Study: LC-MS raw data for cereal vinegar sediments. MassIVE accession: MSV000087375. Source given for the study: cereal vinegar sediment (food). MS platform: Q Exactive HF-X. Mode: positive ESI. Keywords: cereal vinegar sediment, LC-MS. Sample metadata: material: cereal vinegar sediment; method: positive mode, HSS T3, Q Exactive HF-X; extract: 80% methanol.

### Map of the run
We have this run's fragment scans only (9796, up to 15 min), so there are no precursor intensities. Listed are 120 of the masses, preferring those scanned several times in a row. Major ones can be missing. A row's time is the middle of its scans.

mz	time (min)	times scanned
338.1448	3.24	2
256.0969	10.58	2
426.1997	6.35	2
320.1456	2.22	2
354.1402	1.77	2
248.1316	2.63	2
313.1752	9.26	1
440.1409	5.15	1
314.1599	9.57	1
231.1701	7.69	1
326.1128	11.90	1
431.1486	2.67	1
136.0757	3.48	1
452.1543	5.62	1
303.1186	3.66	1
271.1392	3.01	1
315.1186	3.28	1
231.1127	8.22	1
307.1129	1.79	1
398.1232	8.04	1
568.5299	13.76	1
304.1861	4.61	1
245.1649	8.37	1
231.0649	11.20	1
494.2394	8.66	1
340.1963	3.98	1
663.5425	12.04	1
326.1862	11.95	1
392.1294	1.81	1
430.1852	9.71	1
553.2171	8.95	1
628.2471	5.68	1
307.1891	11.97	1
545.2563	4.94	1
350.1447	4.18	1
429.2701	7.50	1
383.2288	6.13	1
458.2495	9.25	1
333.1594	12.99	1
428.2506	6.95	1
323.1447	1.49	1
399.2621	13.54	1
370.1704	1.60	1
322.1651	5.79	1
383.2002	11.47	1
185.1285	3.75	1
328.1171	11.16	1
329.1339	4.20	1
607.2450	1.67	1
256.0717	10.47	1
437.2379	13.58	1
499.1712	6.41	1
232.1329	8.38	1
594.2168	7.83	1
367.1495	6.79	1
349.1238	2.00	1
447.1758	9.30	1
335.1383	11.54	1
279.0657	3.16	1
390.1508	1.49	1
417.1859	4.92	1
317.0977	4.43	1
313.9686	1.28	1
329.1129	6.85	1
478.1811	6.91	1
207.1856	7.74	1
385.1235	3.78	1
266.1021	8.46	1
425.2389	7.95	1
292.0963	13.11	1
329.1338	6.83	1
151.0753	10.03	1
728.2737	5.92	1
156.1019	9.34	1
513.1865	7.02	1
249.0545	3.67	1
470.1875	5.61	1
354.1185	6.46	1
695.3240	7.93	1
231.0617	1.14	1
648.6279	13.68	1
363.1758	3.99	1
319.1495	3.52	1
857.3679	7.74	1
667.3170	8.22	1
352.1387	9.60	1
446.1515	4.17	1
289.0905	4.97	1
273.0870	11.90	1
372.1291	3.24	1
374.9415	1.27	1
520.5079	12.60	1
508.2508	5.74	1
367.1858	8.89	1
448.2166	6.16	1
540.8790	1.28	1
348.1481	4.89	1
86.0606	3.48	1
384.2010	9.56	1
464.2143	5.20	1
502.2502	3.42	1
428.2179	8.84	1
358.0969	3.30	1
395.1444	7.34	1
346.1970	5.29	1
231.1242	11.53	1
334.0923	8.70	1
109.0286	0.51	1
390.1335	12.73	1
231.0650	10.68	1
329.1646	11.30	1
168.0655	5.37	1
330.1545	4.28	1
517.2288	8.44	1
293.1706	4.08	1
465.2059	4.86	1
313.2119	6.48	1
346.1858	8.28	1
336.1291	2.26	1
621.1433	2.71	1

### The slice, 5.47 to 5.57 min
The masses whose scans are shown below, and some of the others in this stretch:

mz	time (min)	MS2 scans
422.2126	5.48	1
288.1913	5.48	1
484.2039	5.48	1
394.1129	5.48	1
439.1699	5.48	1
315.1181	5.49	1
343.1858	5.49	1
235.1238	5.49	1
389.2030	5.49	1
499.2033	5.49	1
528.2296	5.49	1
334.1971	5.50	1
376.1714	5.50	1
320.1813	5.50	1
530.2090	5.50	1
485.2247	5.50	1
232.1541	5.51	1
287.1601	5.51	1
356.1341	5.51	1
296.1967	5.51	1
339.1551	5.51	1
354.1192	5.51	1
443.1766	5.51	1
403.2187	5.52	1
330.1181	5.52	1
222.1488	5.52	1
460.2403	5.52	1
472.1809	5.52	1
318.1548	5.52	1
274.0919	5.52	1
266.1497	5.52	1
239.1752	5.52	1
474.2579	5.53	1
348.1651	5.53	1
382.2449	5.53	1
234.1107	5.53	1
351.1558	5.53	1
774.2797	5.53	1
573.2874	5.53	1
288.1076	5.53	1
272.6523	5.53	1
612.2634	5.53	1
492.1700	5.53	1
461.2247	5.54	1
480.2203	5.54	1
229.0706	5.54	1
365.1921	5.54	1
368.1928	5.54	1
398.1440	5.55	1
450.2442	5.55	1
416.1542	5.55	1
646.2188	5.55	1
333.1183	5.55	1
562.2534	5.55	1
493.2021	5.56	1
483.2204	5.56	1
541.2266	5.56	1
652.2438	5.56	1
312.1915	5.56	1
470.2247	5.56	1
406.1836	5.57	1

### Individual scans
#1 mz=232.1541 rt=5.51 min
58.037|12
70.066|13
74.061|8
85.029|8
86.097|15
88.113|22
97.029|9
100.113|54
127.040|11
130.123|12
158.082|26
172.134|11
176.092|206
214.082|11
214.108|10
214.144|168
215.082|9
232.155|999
Composition C11H22NO4+; not identified further. Estimated probability 0.99.
Assigned peaks: 232.155 C11H22NO4+ precursor; 214.144 C11H20NO3+ (H2O lost); 176.092 C7H14NO4+ (C4H8 lost); 172.134 C9H18NO2+ (C2H4O2 lost); 158.082 C7H12NO3+ (C4H10O lost); 130.123 C7H16NO+ (C4H6O3 lost); 127.040 C6H7O3+; 100.113 C6H14N+ (C5H8O4 lost); 97.029 C5H5O2+; 88.113 C5H14N+ (C6H8O4 lost); 86.097 C5H12N+ (C6H10O4 lost); 74.061 C3H8NO+ (C8H14O3 lost); 70.066 C4H8N+ (C7H14O4 lost)

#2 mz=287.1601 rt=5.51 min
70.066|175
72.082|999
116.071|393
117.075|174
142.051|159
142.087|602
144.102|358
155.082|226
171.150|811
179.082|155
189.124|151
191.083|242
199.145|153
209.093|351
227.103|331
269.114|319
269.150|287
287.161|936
Best ion formula, uncertain: C13H23N2O5+. Estimated probability 0.84.
Assigned peaks: 287.161 C13H23N2O5+ precursor; 269.150 C13H21N2O4+ (H2O lost); 227.103 C10H15N2O4+ (C3H8O lost); 209.093 C10H13N2O3+; 199.145 C10H19N2O2+ (C3H4O3 lost); 191.083 C10H11N2O2+; 189.124 C8H17N2O3+ (C5H6O2 lost); 171.150 C9H19N2O+ (C4H4O4 lost); 155.082 C7H11N2O2+ (C6H12O3 lost); 144.102 C7H14NO2+ (C6H9NO3 lost); 142.087 C7H12NO2+ (C6H11NO3 lost); 142.051 C6H8NO3+ (C7H15NO2 lost); 116.071 C5H10NO2+ (C8H13NO3 lost); 72.082 C4H10N+; 70.066 C4H8N+

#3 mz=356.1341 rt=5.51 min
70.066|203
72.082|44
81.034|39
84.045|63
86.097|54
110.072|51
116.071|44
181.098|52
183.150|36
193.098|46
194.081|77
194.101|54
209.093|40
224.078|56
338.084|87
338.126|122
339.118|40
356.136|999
Best ion formula, uncertain: C16H22NO8+. Another ion of the same compound would help confirm this. Estimated probability 0.79.
Assigned peaks: 356.136 C16H22NO8+ precursor; 338.126 C16H20NO7+ (H2O lost); 224.078 C7H14NO7+ (C9H8O lost); 194.081 C10H12NO3+ (C6H10O5 lost); 116.071 C5H10NO2+; 86.097 C5H12N+; 84.045 C4H6NO+; 81.034 C5H5O+; 72.082 C4H10N+; 70.066 C4H8N+

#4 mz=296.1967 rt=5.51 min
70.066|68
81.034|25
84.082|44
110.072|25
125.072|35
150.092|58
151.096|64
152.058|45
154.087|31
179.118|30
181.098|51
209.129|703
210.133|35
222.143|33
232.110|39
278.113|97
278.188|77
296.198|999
Best formula C15H25N3O3 as [M+H]+; not identified further.
Assigned peaks: 296.198 C15H26N3O3+ precursor; 278.188 C15H24N3O2+ (H2O lost); 209.129 C11H17N2O2+ (C4H9NO lost); 181.098 C9H13N2O2+ (C6H13NO lost); 179.118 C10H15N2O+ (C5H11NO2 lost); 154.087 C8H12NO2+ (C7H14N2O lost); 150.092 C9H12NO+ (C6H14N2O2 lost); 125.072 C6H9N2O+ (C9H17NO2 lost); 84.082 C5H10N+; 70.066 C4H8N+

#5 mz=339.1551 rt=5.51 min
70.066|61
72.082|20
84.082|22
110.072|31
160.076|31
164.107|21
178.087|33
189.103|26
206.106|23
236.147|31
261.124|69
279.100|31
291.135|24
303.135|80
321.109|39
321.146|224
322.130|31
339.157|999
Best ion formula, uncertain: C16H23N2O6+. Estimated probability 0.81.
Assigned peaks: 339.157 C16H23N2O6+ precursor; 322.130 C16H20NO6+ (NH3 lost); 321.146 C16H21N2O5+ (H2O lost); 303.135 C16H19N2O4+ (2 H2O lost); 291.135 C15H19N2O4+ (CH4O2 lost); 279.100 C13H15N2O5+ (C3H8O lost); 261.124 C14H17N2O3+ (C2H6O3 lost); 206.106 C11H14N2O2+•; 189.103 C11H13N2O+ (C5H10O5 lost); 178.087 C10H12NO2+ (C6H11NO4 lost); 164.107 C10H14NO+ (C6H9NO5 lost); 160.076 C10H10NO+ (C6H13NO5 lost); 84.082 C5H10N+; 72.082 C4H10N+; 70.066 C4H8N+

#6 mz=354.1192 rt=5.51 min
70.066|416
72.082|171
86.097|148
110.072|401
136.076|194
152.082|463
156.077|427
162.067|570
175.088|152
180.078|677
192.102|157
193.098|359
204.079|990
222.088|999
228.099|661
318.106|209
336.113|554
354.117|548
Best ion formula, uncertain: C17H16N5O4+. Estimated probability 0.55.
Assigned peaks: 222.088 C10H12N3O3+ (C7H4N2O lost); 204.079 C10H10N3O2+ (C7H6N2O2 lost); 180.078 C8H10N3O2+ (C9H6N2O2 lost); 175.088 C10H11N2O+ (C7H5N3O3 lost); 162.067 C8H8N3O+ (C9H8N2O3 lost); 156.077 C6H10N3O2+ (C11H6N2O2 lost); 152.082 C7H10N3O+; 136.076 C8H10NO+; 110.072 C5H8N3+; 70.066 C4H8N+

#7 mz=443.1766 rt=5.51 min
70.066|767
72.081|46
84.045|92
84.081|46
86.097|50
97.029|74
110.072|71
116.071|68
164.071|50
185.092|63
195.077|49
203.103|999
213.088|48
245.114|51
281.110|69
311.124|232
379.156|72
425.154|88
Fragments with one fitting formula: 116.071 C5H10NO2+, 110.072 C5H8N3+, 97.029 C5H5O2+, 84.045 C4H6NO+, 70.066 C4H8N+. Possible markers: 70.066 (proline immonium). Formula candidates: C18H27N4O9+ 0.20.

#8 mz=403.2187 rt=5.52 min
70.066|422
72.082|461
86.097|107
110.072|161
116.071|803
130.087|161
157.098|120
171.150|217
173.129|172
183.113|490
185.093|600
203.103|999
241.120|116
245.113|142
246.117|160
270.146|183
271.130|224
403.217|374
Likely formula C17H30N4O7 ([M+H]+, ion C17H31N4O7+). Estimated probability 1.00.
Assigned peaks: 403.217 C17H31N4O7+ precursor; 271.130 C12H19N2O5+ (C5H12N2O2 lost); 270.146 C12H20N3O4+ (C5H11NO3 lost); 241.120 C11H17N2O4+ (C6H14N2O3 lost); 203.103 C8H15N2O4+; 185.093 C8H13N2O3+; 183.113 C9H15N2O2+; 173.129 C8H17N2O2+; 171.150 C9H19N2O+; 157.098 C7H13N2O2+; 130.087 C6H12NO2+; 116.071 C5H10NO2+; 110.072 C5H8N3+; 86.097 C5H12N+; 72.082 C4H10N+; 70.066 C4H8N+

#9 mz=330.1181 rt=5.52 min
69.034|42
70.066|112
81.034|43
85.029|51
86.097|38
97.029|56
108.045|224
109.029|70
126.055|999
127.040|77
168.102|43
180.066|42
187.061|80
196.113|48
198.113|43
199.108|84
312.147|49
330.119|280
Composition C14H20NO8+; not identified further. Estimated probability 1.00.
Assigned peaks: 330.119 C14H20NO8+ precursor; 198.113 C10H16NO3+ (C4H4O5 lost); 187.061 C8H11O5+ (C6H9NO3 lost); 180.066 C9H10NO3+ (C5H10O5 lost); 168.102 C9H14NO2+ (C5H6O6 lost); 127.040 C6H7O3+; 126.055 C6H8NO2+; 109.029 C6H5O2+; 108.045 C6H6NO+; 97.029 C5H5O2+; 85.029 C4H5O2+; 81.034 C5H5O+; 70.066 C4H8N+; 69.034 C4H5O+

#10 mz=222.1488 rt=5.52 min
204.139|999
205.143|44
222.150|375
Composition C13H20NO2+; not identified further. Estimated probability 0.98.
Assigned peaks: 222.150 C13H20NO2+ precursor; 204.139 C13H18NO+ (H2O lost)

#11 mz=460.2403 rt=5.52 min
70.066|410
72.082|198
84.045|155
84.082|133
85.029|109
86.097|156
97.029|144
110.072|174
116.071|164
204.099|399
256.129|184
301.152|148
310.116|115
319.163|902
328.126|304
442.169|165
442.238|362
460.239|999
Fragments with one fitting formula: 116.071 C5H10NO2+, 110.072 C5H8N3+, 97.029 C5H5O2+, 86.097 C5H12N+, 84.082 C5H10N+, 84.045 C4H6NO+, 72.082 C4H10N+, 70.066 C4H8N+. Possible markers: 110.072 (histidine immonium), 86.097 (leucine or isoleucine immonium), 84.045 (glutamate or glutamine fragment). Formula candidates: C19H34N5O8+ 0.11.

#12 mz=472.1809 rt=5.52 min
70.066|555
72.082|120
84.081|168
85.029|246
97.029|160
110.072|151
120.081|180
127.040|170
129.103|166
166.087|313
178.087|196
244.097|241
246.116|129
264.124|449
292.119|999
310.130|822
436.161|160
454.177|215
Best ion formula, uncertain: C21H30NO11+. Estimated probability 0.72.
Assigned peaks: 436.161 C21H26NO9+ (2 H2O lost); 310.130 C15H20NO6+ (C6H10O5 lost); 292.119 C15H18NO5+ (C6H12O6 lost); 264.124 C14H18NO4+; 244.097 C14H14NO3+; 178.087 C10H12NO2+; 166.087 C9H12NO2+; 127.040 C6H7O3+; 120.081 C8H10N+; 97.029 C5H5O2+; 85.029 C4H5O2+; 84.081 C5H10N+; 72.082 C4H10N+; 70.066 C4H8N+

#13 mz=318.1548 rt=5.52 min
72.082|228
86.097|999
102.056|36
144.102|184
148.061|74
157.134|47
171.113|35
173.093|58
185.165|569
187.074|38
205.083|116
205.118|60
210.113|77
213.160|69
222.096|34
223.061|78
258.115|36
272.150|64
Best ion formula, uncertain: C14H24NO7+. Estimated probability 0.60. Class: Carboxylic acids and derivatives.
Assigned peaks: 272.150 C13H22NO5+ (CH2O2 lost); 223.061 C11H11O5+; 210.113 C11H16NO3+ (C3H8O4 lost); 148.061 C5H10NO4+ (C9H14O3 lost); 144.102 C7H14NO2+ (C7H10O5 lost); 86.097 C5H12N+; 72.082 C4H10N+

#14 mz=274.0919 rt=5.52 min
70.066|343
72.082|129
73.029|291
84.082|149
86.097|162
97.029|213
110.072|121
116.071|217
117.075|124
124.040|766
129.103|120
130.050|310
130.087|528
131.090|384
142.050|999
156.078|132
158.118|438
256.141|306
Likely formula C11H15NO7 ([M+H]+, ion C11H16NO7+). Estimated probability 0.85.
Assigned peaks: 158.118 C8H16NO2+ (C3O5 lost); 142.050 C6H8NO3+ (C5H8O4 lost); 130.087 C6H12NO2+ (C5H4O5 lost); 130.050 C5H8NO3+ (C6H8O4 lost); 124.040 C6H6NO2+ (C5H10O5 lost); 116.071 C5H10NO2+ (C6H6O5 lost); 97.029 C5H5O2+ (C6H11NO5 lost); 86.097 C5H12N+ (C6H4O7 lost); 84.082 C5H10N+ (C6H6O7 lost); 73.029 C3H5O2+; 72.082 C4H10N+; 70.066 C4H8N+

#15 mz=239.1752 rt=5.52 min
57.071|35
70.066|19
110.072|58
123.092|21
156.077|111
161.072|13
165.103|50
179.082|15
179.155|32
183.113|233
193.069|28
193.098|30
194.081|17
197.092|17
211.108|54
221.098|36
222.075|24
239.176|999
Best ion formula, uncertain: C13H23N2O2+. Another ion of the same compound would help confirm this. Estimated probability 0.89.
Assigned peaks: 239.176 C13H23N2O2+ precursor; 183.113 C9H15N2O2+ (C4H8 lost); 179.155 C11H19N2+ (C2H4O2 lost); 165.103 C9H13N2O+ (C4H10O lost); 123.092 C7H11N2+ (C6H12O2 lost); 70.066 C4H8N+ (C9H15NO2 lost); 57.071 C4H9+ (C9H14N2O2 lost)

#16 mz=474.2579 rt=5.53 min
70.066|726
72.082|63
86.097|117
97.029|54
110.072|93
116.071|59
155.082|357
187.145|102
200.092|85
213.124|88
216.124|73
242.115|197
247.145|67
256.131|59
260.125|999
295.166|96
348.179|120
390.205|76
Fragments with one fitting formula: 155.082 C7H11N2O2+, 116.071 C5H10NO2+, 110.072 C5H8N3+, 97.029 C5H5O2+, 86.097 C5H12N+, 72.082 C4H10N+, 70.066 C4H8N+. Possible markers: 70.066 (proline immonium).

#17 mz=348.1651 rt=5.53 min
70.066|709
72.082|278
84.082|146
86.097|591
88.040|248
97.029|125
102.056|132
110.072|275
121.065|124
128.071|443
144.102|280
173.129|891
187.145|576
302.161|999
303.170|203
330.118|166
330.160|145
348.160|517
Losses from the precursor: CH2O2 to 302.161. Fragments with one fitting formula: 173.129 C8H17N2O2+, 144.102 C7H14NO2+, 128.071 C6H10NO2+, 121.065 C8H9O+, 110.072 C5H8N3+, 102.056 C4H8NO2+, 97.029 C5H5O2+, 88.040 C3H6NO2+, 86.097 C5H12N+, 84.082 C5H10N+, 72.082 C4H10N+, 70.066 C4H8N+. Possible markers: 110.072 (histidine immonium), 86.097 (leucine or isoleucine immonium), 70.066 (proline immonium).

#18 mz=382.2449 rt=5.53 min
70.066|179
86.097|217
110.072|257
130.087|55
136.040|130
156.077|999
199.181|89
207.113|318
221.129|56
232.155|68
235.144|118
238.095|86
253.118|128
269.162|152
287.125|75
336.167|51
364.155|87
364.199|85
[M+H]+ of C18H31N5O4; a weak lead is CCC(C)C(NC(=O)C(Cc1cnc[nH]1)NC(=O)C(N)CC(C)C)C(=O)O or something close to it. Estimated probability 0.50.
Assigned peaks: 269.162 C12H21N4O3+ (C6H11NO lost); 253.118 C10H15N5O3+•; 238.095 C9H12N5O3+ (C9H20O lost); 235.144 C13H19N2O2+ (C5H13N3O2 lost); 232.155 C11H22NO4+ (C7H10N4 lost); 221.129 C12H17N2O2+ (C6H15N3O2 lost); 207.113 C11H15N2O2+ (C7H17N3O2 lost); 199.181 C11H23N2O+ (C7H9N3O3 lost); 156.077 C6H10N3O2+; 136.040 C7H6NO2+; 130.087 C6H12NO2+; 110.072 C5H8N3+; 86.097 C5H12N+; 70.066 C4H8N+

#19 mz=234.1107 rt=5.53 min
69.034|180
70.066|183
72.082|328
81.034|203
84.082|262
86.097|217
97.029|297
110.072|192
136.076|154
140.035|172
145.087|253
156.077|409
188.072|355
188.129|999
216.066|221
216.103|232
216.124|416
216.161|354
Fragments with one fitting formula: 156.077 C6H10N3O2+, 145.087 C7H13O3+, 140.035 C6H6NO3+, 110.072 C5H8N3+, 97.029 C5H5O2+, 86.097 C5H12N+, 84.082 C5H10N+, 81.034 C5H5O+, 72.082 C4H10N+, 70.066 C4H8N+, 69.034 C4H5O+. Possible markers: 110.072 (histidine immonium), 86.097 (leucine or isoleucine immonium), 84.082 (lysine or pipecolate immonium).

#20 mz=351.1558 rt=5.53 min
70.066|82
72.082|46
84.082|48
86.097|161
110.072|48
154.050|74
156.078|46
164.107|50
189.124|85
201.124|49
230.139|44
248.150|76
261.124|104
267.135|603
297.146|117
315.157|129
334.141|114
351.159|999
Fragments with one fitting formula: 156.078 C6H10N3O2+, 154.050 C7H8NO3+, 110.072 C5H8N3+, 86.097 C5H12N+, 84.082 C5H10N+, 72.082 C4H10N+, 70.066 C4H8N+. Possible markers: 86.097 (leucine or isoleucine immonium).

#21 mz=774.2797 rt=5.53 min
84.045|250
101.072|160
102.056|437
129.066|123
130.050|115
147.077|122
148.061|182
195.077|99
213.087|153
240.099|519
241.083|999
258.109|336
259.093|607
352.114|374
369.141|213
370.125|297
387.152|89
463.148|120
Fragments with one fitting formula: 148.061 C5H10NO4+, 147.077 C5H11N2O3+, 130.050 C5H8NO3+, 129.066 C5H9N2O2+, 102.056 C4H8NO2+, 101.072 C4H9N2O+, 84.045 C4H6NO+. Possible markers: 84.045 (glutamate or glutamine fragment).

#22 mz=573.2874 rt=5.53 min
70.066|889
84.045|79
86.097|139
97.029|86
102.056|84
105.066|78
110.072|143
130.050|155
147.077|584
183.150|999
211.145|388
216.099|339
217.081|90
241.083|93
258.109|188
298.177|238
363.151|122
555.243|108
Likely formula C24H40N6O10 ([M+H]+, ion C24H41N6O10+). Estimated probability 1.00.
Assigned peaks: 298.177 C14H24N3O4+; 258.109 C10H16N3O5+; 241.083 C10H13N2O5+; 216.099 C8H14N3O4+; 211.145 C11H19N2O2+; 183.150 C10H19N2O+; 147.077 C5H11N2O3+; 130.050 C5H8NO3+; 110.072 C5H8N3+; 105.066 C3H9N2O2+; 102.056 C4H8NO2+; 97.029 C5H5O2+; 86.097 C5H12N+; 84.045 C4H6NO+; 70.066 C4H8N+

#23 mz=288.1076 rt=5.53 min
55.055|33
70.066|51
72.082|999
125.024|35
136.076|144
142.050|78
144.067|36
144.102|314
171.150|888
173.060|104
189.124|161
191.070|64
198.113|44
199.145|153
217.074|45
Best ion formula, uncertain: C12H18NO7+. Estimated probability 0.56.
Assigned peaks: 198.113 C10H16NO3+ (C2H2O4 lost); 191.070 C11H11O3+; 173.060 C11H9O2+; 144.102 C7H14NO2+ (C5H4O5 lost); 142.050 C6H8NO3+ (C6H10O4 lost); 136.076 C8H10NO+ (C4H8O6 lost); 72.082 C4H10N+; 70.066 C4H8N+

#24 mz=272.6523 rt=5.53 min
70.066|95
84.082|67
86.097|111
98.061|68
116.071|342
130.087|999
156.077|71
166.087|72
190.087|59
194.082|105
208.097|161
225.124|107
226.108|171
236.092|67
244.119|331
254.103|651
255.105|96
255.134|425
Fragments with one fitting formula: 70.066 C4H8N+.

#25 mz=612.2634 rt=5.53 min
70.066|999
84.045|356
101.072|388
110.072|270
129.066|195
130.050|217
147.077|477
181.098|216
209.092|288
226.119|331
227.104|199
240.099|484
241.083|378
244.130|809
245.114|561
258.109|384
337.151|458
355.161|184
Best ion formula, uncertain: C25H38N7O11+. Estimated probability 0.53.
Assigned peaks: 355.161 C14H27O10+; 258.109 C10H16N3O5+; 245.114 C10H17N2O5+; 244.130 C10H18N3O4+; 241.083 C10H13N2O5+; 240.099 C10H14N3O4+; 227.104 C10H15N2O4+; 226.119 C10H16N3O3+; 181.098 C9H13N2O2+; 147.077 C5H11N2O3+; 130.050 C5H8NO3+; 129.066 C5H9N2O2+; 110.072 C5H8N3+; 101.072 C4H9N2O+; 84.045 C4H6NO+; 70.066 C4H8N+

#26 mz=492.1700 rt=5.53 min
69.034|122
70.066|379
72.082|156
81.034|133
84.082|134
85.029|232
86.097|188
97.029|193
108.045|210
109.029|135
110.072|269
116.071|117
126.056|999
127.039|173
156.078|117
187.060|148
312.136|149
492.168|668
Fragments with one fitting formula: 156.078 C6H10N3O2+, 127.039 C6H7O3+, 126.056 C6H8NO2+, 116.071 C5H10NO2+, 110.072 C5H8N3+, 109.029 C6H5O2+, 108.045 C6H6NO+, 97.029 C5H5O2+, 86.097 C5H12N+, 85.029 C4H5O2+, 84.082 C5H10N+, 81.034 C5H5O+, 72.082 C4H10N+, 70.066 C4H8N+. Possible markers: 110.072 (histidine immonium), 86.097 (leucine or isoleucine immonium), 70.066 (proline immonium). Formula candidates: C25H26N5O4S+ 0.10; C19H27N5NaO9+ 0.10.

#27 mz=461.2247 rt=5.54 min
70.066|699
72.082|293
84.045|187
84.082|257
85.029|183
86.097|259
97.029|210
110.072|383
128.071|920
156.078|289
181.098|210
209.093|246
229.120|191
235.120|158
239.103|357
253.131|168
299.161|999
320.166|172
Best ion formula, uncertain: C19H33N4O9+. The call may need more than this one scan. Estimated probability 0.61.
Assigned peaks: 299.161 C14H23N2O5+ (C5H10N2O4 lost); 253.131 C11H17N4O3+; 239.103 C11H15N2O4+; 235.120 C11H15N4O2+; 229.120 C10H17N2O4+; 209.093 C10H13N2O3+; 181.098 C9H13N2O2+; 156.078 C6H10N3O2+; 128.071 C6H10NO2+; 110.072 C5H8N3+; 97.029 C5H5O2+; 86.097 C5H12N+; 85.029 C4H5O2+; 84.082 C5H10N+; 84.045 C4H6NO+; 72.082 C4H10N+; 70.066 C4H8N+

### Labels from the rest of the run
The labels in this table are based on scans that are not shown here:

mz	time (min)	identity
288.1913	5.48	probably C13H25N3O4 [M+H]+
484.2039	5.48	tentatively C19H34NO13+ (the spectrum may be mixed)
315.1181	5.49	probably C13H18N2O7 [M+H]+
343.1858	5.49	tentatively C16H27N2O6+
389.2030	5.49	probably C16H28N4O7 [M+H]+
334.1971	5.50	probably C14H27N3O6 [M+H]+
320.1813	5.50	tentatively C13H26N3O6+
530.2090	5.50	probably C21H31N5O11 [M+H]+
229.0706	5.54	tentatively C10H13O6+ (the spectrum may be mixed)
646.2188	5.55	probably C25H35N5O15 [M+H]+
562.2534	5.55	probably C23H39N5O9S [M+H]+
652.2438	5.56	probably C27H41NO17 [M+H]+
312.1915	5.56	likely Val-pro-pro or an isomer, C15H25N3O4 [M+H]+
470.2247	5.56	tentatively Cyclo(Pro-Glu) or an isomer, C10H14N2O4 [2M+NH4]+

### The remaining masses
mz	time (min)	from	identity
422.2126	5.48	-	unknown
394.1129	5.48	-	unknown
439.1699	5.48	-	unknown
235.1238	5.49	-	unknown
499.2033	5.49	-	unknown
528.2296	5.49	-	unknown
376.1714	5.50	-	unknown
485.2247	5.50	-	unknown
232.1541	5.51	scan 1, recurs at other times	C11H22NO4+ (perhaps background, or a peak's tail)
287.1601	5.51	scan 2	tentatively C13H23N2O5+
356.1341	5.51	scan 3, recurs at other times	tentatively C16H22NO8+ (perhaps background, or a peak's tail)
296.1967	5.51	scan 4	probably C15H25N3O3 [M+H]+
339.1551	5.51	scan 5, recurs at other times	tentatively C16H23N2O6+ (perhaps background, or a peak's tail)
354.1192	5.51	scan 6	tentatively C17H16N5O4+
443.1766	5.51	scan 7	unknown
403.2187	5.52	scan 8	probably C17H30N4O7 [M+H]+
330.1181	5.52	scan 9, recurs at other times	C14H20NO8+ (perhaps background, or a peak's tail)
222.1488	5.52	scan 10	C13H20NO2+
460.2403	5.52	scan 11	unknown
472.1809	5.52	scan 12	tentatively C21H30NO11+
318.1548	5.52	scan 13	tentatively C14H24NO7+
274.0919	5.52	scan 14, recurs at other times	probably C11H15NO7 [M+H]+ (perhaps background, or a peak's tail)
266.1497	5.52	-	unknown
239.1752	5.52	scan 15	tentatively C13H23N2O2+
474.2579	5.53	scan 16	unknown
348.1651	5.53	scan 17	unknown
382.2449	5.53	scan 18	tentatively CCC(C)C(NC(=O)C(Cc1cnc[nH]1)NC(=O)C(N)CC(C)C)C(=O)O or an isomer, C18H31N5O4 [M+H]+
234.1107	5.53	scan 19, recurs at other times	unknown (perhaps background, or a peak's tail)
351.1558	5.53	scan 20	unknown
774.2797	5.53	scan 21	unknown
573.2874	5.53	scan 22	probably C24H40N6O10 [M+H]+
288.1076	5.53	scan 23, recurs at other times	tentatively C12H18NO7+ (perhaps background, or a peak's tail)
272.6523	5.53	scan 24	unknown
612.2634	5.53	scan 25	tentatively C25H38N7O11+
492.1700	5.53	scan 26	unknown
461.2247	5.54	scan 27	tentatively C19H33N4O9+
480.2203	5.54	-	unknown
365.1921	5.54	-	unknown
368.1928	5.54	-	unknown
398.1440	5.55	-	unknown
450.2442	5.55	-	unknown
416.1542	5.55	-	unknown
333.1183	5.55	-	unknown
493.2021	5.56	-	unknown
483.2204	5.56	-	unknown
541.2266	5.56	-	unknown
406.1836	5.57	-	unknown